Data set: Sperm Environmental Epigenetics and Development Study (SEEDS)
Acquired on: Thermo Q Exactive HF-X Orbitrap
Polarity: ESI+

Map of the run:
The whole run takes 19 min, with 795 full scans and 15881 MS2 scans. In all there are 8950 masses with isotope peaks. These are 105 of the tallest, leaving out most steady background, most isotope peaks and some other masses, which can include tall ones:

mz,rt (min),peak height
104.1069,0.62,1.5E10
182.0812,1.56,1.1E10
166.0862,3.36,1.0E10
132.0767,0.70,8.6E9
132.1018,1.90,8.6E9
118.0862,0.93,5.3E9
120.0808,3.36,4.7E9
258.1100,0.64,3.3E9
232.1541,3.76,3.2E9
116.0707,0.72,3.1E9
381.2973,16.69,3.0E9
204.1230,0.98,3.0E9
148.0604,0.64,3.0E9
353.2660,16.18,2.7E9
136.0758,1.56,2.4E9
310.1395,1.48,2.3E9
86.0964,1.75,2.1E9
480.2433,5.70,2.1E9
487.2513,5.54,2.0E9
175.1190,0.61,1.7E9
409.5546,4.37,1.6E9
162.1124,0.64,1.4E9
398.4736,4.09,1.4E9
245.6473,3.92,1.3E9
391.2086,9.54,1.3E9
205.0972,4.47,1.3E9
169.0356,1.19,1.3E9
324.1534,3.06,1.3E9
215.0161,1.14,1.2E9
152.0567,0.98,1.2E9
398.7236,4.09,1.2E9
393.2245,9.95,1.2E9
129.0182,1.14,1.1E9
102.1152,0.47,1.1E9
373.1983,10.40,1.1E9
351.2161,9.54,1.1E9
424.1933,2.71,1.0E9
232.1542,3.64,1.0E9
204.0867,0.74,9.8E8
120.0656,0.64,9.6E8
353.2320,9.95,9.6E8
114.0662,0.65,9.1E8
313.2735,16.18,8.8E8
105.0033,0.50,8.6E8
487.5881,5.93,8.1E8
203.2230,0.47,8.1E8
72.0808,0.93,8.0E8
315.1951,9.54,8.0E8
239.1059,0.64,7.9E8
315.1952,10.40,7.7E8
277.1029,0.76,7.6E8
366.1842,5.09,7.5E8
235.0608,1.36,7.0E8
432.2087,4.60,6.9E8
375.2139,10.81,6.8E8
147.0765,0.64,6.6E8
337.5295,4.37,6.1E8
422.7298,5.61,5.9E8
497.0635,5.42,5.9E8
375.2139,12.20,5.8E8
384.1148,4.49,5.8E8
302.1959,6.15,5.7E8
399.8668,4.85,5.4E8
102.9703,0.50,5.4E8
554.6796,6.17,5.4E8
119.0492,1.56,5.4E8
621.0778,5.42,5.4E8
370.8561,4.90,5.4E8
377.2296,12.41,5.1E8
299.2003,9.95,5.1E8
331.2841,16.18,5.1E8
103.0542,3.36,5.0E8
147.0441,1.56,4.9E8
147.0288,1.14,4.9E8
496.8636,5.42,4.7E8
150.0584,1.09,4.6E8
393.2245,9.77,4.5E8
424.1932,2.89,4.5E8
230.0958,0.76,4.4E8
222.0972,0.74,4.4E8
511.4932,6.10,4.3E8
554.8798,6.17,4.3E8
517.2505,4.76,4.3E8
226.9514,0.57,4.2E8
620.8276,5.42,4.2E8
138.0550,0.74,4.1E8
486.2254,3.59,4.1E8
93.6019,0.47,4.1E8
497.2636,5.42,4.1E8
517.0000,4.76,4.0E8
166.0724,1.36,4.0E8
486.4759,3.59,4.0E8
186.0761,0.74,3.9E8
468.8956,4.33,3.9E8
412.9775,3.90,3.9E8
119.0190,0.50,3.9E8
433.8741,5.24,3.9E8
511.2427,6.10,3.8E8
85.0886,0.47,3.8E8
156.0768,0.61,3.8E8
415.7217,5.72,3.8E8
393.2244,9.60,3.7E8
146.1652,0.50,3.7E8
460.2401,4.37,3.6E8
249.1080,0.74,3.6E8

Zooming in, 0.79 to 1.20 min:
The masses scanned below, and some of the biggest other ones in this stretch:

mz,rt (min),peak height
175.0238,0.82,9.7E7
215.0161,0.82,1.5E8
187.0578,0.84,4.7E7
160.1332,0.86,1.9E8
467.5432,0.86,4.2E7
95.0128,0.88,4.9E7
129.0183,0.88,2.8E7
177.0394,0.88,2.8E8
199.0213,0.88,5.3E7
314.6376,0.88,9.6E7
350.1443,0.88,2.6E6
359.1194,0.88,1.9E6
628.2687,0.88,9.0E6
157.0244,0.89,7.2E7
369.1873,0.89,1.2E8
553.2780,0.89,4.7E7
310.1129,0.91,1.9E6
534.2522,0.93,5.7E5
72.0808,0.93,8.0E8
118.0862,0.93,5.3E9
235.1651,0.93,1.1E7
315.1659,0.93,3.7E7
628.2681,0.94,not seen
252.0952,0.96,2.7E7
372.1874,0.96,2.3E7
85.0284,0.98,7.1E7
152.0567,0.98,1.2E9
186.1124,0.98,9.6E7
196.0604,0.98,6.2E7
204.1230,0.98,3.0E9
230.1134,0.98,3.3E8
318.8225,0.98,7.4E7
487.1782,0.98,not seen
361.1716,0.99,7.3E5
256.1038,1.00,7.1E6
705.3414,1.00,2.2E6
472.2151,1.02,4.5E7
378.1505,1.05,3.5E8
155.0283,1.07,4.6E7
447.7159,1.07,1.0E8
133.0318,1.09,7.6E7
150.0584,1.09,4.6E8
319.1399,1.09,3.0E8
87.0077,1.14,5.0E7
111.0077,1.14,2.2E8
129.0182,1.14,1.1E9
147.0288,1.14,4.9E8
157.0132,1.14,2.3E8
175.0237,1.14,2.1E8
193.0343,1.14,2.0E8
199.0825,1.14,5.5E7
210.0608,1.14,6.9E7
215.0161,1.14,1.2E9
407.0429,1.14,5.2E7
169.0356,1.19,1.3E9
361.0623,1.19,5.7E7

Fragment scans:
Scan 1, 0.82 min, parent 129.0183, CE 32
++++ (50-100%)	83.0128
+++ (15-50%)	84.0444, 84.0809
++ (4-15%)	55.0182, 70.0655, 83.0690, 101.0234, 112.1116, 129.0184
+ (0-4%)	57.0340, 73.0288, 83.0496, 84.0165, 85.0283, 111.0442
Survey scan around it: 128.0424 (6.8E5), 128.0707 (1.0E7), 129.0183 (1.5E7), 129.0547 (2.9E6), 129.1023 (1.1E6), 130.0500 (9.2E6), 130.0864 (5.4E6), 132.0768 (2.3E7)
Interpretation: Losses from the precursor: CO to 101.0234, CH2O2 to 83.0128. By mass alone: 101.0234 C4H5O3+, 83.0128 C4H3O2+, 55.0182 C3H3O+. Formula: undetermined. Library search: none.

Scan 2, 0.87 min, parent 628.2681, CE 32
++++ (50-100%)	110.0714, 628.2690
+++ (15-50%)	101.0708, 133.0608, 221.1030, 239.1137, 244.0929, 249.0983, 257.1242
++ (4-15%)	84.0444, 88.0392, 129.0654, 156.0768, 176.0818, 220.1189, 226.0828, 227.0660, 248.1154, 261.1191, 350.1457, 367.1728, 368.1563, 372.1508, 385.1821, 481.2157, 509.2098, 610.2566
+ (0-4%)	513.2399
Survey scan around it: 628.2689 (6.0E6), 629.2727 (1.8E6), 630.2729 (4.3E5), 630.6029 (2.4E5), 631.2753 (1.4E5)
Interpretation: Ion C24H38N9O11+, likely [M+H]+ of C24H37N9O11; structure open. Confidence 1.00.
Ranked candidates for C24H37N9O11 [M+H]+: CC(O)C(NC(=O)C(Cc1cnc[nH]1)NC(=O)C(CCC(N)=O)NC(=O)C(CCC(N)=O)NC(=O)C(N)CC(=O)O)C(=O)O (in silico): 20%; other: 80%

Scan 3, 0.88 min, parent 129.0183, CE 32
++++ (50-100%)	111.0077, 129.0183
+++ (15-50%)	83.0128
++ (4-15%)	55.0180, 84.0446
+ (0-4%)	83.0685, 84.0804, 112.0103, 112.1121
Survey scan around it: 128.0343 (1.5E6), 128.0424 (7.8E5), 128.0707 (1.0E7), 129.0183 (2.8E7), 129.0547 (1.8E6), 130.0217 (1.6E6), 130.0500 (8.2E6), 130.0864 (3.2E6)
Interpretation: Assigned product ions: 111.0077 C5H3O3+, 83.0128 C4H3O2+, 55.0180 C3H3O+. The ion is C5H5O4+. Possibly formed in the source. Confidence 1.00.

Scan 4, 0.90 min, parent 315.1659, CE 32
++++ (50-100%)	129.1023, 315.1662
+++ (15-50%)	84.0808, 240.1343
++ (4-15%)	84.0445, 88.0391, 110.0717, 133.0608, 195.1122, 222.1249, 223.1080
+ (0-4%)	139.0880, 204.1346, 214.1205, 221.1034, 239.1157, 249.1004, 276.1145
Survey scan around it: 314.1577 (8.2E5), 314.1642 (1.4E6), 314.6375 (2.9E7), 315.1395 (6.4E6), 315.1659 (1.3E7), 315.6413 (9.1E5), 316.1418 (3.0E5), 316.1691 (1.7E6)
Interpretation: Peaks explained: 240.1343 C11H18N3O3+, 129.1023 C6H13N2O+. The ion is C13H23N4O5+. Confidence 0.94.
Ranked candidates: Glu-Lys-Gly, NCCCCC(NC(=O)C(N)CCC(=O)O)C(=O)NCC(=O)O as [M+H-H2O]+: 18%; NCCCCC(NC(=O)C1CCC(=O)N1)C(=O)NCC(=O)O as [M+H]+ (in silico): 4%; other: 78%

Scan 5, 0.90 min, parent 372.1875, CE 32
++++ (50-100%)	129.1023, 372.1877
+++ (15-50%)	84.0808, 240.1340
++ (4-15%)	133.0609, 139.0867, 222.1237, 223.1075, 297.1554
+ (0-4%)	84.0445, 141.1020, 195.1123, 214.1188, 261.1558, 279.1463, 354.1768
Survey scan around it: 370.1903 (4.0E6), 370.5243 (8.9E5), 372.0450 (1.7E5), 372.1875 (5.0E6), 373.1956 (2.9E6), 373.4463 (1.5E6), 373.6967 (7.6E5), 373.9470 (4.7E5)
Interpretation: Fragments: 240.1340 C11H18N3O3+, 129.1023 C6H13N2O+. Ion C15H26N5O6+, likely [M+H]+ of C15H25N5O6; structure open. Confidence 0.97.
Ranked candidates for C15H25N5O6 [M+H]+: NCCCCC(NC(=O)C1CCC(=O)N1)C(=O)NCC(=O)NCC(=O)O (in silico): 20%; other: 80%

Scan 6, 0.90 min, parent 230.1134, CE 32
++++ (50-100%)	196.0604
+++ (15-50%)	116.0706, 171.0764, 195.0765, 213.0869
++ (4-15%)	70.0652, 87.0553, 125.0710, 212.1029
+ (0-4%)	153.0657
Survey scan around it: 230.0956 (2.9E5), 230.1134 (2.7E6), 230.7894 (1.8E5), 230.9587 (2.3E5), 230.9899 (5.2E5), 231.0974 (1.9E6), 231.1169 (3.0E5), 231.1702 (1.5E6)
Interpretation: Losses from the precursor: NH3 to 213.0869, H2O + NH3 to 195.0765. Fragment formulas: 195.0765 C9H11N2O3+, 171.0764 C7H11N2O3+. The ion is C9H16N3O4+. Confidence 1.00.

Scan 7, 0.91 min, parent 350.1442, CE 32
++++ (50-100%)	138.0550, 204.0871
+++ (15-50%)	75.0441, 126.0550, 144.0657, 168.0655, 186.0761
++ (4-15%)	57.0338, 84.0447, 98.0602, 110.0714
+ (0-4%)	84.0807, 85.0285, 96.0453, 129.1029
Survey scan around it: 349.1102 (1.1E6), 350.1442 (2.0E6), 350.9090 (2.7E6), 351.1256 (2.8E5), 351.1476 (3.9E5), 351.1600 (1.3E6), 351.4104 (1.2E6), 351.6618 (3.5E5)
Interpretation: The ion is C14H24NO9+. Confidence 1.00.

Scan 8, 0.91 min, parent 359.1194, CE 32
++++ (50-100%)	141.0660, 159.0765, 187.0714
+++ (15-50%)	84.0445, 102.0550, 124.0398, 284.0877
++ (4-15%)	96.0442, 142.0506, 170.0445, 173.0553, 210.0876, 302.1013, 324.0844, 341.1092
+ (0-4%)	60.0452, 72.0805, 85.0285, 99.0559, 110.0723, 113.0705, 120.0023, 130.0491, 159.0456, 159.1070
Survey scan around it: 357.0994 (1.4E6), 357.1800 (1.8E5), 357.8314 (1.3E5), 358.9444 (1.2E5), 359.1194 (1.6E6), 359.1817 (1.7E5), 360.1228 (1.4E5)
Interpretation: The ion is C13H19N4O8+. Confidence 0.94.
Ranked candidates for C13H20N4O9 [M+H-H2O]+: NCC(=O)NC(CCC(=O)O)C(=O)NC(CC(=O)O)C(=O)NCC(=O)O (in silico): 15%; other: 85%

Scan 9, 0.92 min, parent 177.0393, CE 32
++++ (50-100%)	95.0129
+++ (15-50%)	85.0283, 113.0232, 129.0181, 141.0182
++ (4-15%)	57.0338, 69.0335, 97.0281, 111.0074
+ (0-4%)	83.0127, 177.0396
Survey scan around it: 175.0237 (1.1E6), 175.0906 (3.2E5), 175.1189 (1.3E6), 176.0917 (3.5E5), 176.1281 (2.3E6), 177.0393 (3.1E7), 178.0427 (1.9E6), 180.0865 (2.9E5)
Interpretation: Assigned ions: 141.0182 C6H5O4+, 129.0181 C5H5O4+, 113.0232 C5H5O3+, 95.0129 C5H3O2+, 85.0283 C4H5O2+, 69.0335 C4H5O+. Level 2: Ascorbic acid | C6H8O6 | [M+H]+ | O=C1OC(C(O)CO)C(O)=C1O Could also be OCC(O)c1oc(O)c(O)c1O.

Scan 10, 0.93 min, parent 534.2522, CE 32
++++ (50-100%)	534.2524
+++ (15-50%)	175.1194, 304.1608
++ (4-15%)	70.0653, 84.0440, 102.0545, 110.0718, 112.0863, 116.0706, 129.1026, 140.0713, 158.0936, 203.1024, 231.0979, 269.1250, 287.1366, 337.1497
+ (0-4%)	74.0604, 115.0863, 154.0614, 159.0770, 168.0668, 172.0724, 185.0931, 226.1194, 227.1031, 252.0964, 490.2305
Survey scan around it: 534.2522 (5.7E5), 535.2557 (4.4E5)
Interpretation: By mass alone: 129.1026 C6H13N2O+, 116.0706 C5H10NO2+, 102.0545 C4H8NO2+, 84.0440 C4H6NO+, 70.0653 C4H8N+. Often a marker: 84.0440 (glutamate or glutamine fragment), 70.0653 (proline immonium); isomers are possible. Formula: undetermined. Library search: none.

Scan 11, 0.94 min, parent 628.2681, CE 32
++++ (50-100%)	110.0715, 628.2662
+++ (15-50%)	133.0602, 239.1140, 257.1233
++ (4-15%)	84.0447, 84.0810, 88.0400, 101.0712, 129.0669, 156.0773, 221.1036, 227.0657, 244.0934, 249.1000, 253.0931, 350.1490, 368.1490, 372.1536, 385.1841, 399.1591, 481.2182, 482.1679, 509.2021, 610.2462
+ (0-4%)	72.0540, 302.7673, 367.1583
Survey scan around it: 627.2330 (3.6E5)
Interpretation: Ion C24H38N9O11+, likely [M+H]+ of C24H37N9O11; structure open. Confidence 0.97. Likely class: Polypeptides.
Ranked candidates for C24H37N9O11 [M+H]+: CC(O)C(NC(=O)C(Cc1cnc[nH]1)NC(=O)C(CCC(N)=O)NC(=O)C(CCC(N)=O)NC(=O)C(N)CC(=O)O)C(=O)O (in silico): 20%; other: 80%

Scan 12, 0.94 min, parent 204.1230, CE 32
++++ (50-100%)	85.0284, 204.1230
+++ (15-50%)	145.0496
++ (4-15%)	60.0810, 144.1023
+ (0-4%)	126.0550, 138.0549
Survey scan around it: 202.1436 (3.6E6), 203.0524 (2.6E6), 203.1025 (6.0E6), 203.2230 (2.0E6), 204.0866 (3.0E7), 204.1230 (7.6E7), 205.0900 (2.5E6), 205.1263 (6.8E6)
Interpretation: The ion is C9H18NO4+. Confidence 1.00. Likely class: Carboxylic acids and derivatives.

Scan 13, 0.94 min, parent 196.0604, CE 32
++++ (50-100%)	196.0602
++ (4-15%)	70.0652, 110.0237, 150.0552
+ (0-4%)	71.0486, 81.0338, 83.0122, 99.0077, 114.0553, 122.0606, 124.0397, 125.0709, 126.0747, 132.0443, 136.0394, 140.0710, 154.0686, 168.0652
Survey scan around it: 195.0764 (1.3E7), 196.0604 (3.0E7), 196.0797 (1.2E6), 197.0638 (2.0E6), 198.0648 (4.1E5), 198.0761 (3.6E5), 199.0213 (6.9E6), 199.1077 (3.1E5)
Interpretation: Losses from the precursor: CO to 168.0652, CH2O2 to 150.0552, C2H4O2 to 136.0394, C2H2O3 to 122.0606. The ion is C9H10NO4+. Possibly formed in the source. Confidence 1.00.

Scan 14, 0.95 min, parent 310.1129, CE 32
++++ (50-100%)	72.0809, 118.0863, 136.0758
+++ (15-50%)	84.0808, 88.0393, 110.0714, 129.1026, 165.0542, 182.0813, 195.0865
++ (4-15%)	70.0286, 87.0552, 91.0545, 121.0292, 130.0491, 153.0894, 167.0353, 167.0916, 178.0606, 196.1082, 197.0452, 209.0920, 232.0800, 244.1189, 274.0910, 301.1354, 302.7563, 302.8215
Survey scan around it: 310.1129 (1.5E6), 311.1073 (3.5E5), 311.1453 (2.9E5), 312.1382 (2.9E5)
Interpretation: Losses from the precursor: 2 H2O to 274.0910. Ion C11H20NO9+, likely [M+H]+ of C11H19NO9; structure open. This scan alone may not settle the call. Confidence 0.92.

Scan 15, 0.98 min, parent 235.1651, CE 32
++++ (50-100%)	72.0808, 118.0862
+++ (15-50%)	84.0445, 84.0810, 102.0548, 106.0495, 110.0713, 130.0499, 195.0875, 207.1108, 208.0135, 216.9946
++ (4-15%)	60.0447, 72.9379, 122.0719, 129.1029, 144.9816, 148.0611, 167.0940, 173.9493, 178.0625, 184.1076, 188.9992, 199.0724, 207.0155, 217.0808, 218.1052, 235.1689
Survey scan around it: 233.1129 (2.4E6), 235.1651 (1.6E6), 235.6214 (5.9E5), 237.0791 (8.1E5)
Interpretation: Tentative composition C10H23N2O4+. Confidence 0.86.

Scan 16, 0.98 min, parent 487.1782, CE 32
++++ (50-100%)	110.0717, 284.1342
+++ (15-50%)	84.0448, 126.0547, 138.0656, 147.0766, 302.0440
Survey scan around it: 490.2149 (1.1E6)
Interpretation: Tentative composition C18H27N6O10+. Confidence 0.57.

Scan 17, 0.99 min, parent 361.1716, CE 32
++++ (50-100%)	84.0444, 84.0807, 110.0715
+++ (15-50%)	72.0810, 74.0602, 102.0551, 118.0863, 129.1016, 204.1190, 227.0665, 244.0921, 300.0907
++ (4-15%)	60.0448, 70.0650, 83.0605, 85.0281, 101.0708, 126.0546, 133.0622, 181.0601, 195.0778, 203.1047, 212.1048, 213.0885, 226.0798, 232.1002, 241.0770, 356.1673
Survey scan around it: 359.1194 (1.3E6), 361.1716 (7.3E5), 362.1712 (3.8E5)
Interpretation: Ion C14H25N4O7+, likely [M+H]+ of C14H24N4O7; structure open. This scan alone may not settle the call. Confidence 0.92.

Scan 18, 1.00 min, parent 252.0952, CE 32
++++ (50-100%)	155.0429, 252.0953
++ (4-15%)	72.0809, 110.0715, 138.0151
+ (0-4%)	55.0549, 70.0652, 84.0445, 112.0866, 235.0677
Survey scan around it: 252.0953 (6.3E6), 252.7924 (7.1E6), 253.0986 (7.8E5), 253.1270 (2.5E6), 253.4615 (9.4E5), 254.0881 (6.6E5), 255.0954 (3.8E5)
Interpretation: Likely prolylasparagine, NC(=O)CC(NC(=O)C1CCCN1)C(=O)O or a close isomer (C9H15N3O4, [M+Na]+). Confidence 0.73. The spectrum may be mixed.

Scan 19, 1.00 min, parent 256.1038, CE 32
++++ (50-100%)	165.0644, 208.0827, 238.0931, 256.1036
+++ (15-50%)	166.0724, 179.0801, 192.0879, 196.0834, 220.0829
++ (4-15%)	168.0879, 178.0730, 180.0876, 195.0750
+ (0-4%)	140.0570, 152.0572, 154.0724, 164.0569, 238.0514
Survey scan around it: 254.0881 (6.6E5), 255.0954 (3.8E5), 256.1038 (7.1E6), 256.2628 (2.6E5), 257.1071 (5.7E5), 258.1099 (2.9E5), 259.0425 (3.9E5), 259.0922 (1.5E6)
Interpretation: Assigned ions: 238.0931 C9H12N5O3+, 208.0827 C8H10N5O2+, 192.0879 C8H10N5O+, 166.0724 C6H8N5O+. Ion C9H14N5O4+, likely [M+H]+ of C9H13N5O4; structure open. Confidence 1.00.
Ranked candidates for C9H13N5O4 [M+H]+: 7,8-Dihydroneopterin, N=c1nc(O)c2c([nH]1)NCC(C(O)C(O)CO)=N2: 20%; Nc1nc2c(c(=O)[nH]1)NCC(C(O)C(O)CO)=N2: 6%; other: 74%

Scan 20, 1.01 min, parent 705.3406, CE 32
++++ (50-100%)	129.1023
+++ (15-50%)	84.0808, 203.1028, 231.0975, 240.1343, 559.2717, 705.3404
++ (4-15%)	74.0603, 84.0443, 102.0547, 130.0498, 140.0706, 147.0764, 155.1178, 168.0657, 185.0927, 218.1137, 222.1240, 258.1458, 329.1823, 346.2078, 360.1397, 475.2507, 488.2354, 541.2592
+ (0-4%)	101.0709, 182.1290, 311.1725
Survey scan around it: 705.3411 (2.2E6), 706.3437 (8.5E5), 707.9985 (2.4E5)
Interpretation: Assigned ions: 240.1343 C11H18N3O3+, 203.1028 C8H15N2O4+, 129.1023 C6H13N2O+, 84.0808 C5H10N+. Ion C28H49N8O13+, likely [M+H]+ of C28H48N8O13; structure open. Confidence 0.99.

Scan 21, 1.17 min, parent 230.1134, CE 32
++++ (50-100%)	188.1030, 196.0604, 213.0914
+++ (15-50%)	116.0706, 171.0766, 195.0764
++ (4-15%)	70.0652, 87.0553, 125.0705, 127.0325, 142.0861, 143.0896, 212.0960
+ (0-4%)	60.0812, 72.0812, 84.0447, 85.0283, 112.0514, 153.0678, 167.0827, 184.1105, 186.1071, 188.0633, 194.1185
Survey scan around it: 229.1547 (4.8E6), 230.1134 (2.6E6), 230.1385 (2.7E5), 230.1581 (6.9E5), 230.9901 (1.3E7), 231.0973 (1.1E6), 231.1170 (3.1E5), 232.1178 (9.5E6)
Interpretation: Elutes with scan 18, and together they fit one molecule, C9H15N3O4, as [M+Na]+ there and [M+H]+ here. That would make the ion C9H16N3O4+.

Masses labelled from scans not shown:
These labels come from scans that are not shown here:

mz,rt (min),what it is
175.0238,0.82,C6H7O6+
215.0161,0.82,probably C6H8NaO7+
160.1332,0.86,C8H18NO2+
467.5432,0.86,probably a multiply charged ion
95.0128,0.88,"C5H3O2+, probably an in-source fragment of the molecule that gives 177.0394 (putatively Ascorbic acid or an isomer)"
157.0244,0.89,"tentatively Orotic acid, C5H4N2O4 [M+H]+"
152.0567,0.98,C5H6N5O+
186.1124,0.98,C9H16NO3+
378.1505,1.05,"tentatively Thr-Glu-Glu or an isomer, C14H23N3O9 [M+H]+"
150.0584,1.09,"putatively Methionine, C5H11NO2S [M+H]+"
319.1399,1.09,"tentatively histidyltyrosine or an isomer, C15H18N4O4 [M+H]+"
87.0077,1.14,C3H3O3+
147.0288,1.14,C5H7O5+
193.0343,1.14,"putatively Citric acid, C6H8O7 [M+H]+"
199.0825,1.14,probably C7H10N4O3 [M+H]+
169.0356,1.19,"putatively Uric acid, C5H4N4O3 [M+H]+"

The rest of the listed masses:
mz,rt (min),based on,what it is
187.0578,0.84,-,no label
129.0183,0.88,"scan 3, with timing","C5H5O4+, probably an in-source fragment of the molecule that gives 177.0394 (putatively Ascorbic acid or an isomer)"
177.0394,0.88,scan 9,"putatively Ascorbic acid or an isomer, C6H8O6 [M+H]+"
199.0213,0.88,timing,probably [M+Na]+ of the molecule that gives 177.0394 (putatively Ascorbic acid or an isomer)
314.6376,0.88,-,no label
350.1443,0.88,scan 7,C14H24NO9+
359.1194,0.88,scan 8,C13H19N4O8+
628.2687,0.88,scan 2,probably C24H37N9O11 [M+H]+
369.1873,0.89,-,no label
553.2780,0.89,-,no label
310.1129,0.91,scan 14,probably C11H19NO9 [M+H]+
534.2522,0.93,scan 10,no label
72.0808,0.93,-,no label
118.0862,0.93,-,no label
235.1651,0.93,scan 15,tentatively C10H23N2O4+
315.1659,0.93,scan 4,C13H23N4O5+
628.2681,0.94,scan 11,"probably C24H37N9O11 [M+H]+ (not in the survey scan, so doubtful)"
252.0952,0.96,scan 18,"likely prolylasparagine or an isomer, C9H15N3O4 [M+Na]+ (the spectrum may be mixed)"
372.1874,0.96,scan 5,probably C15H25N5O6 [M+H]+
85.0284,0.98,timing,probably an in-source fragment of the molecule that gives 204.1230 (C9H18NO4+)
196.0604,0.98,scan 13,C9H10NO4+
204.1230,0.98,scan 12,C9H18NO4+
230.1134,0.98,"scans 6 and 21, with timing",probably [M+H]+ of the molecule that gives 252.0952 (likely prolylasparagine or an isomer)
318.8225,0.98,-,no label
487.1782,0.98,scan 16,"tentatively C18H27N6O10+ (not in the survey scan, so doubtful)"
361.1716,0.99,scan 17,probably C14H24N4O7 [M+H]+
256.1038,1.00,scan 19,probably C9H13N5O4 [M+H]+
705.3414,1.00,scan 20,probably C28H48N8O13 [M+H]+
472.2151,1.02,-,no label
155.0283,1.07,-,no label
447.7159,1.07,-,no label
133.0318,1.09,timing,probably [M+H-NH3]+ of the molecule that gives 150.0584 (putatively Methionine)
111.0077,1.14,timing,probably [M+H-2H2O]+ of the molecule that gives 147.0288 (C5H6O5)
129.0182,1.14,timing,probably [M+H-H2O]+ of the molecule that gives 147.0288 (C5H6O5)
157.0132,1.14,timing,probably [M+H-2H2O]+ of the molecule that gives 193.0343 (putatively Citric acid)
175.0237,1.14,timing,probably [M+H-H2O]+ of the molecule that gives 193.0343 (putatively Citric acid)
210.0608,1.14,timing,probably [M+NH4]+ of the molecule that gives 193.0343 (putatively Citric acid)
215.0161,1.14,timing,probably [M+Na]+ of the molecule that gives 193.0343 (putatively Citric acid)
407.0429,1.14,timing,probably [2M+Na]+ of the molecule that gives 193.0343 (putatively Citric acid)
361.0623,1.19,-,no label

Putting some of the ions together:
- At 0.88 min, 4 masses probably come from one molecule, putatively Ascorbic acid or an isomer (C6H8O6): 177.0394 [M+H]+, 199.0213 [M+Na]+, 95.0128 fragment and 129.0183 fragment.
- At 0.96 min, 2 masses probably come from one molecule, likely prolylasparagine or an isomer (C9H15N3O4): 252.0952 [M+Na]+ and 230.1134 [M+H]+.
- At 1.09 min, 2 masses probably come from one molecule, putatively Methionine (C5H11NO2S): 150.0584 [M+H]+ and 133.0318 [M+H-NH3]+.
- At 1.14 min, 6 masses probably come from one molecule, putatively Citric acid (C6H8O7): 193.0343 [M+H]+, 215.0161 [M+Na]+, 210.0608 [M+NH4]+, 175.0237 [M+H-H2O]+, 157.0132 [M+H-2H2O]+ and 407.0429 [2M+Na]+.
- At 1.14 min, 3 masses probably come from one molecule, C5H6O5: 147.0288 [M+H]+, 129.0182 [M+H-H2O]+ and 111.0077 [M+H-2H2O]+.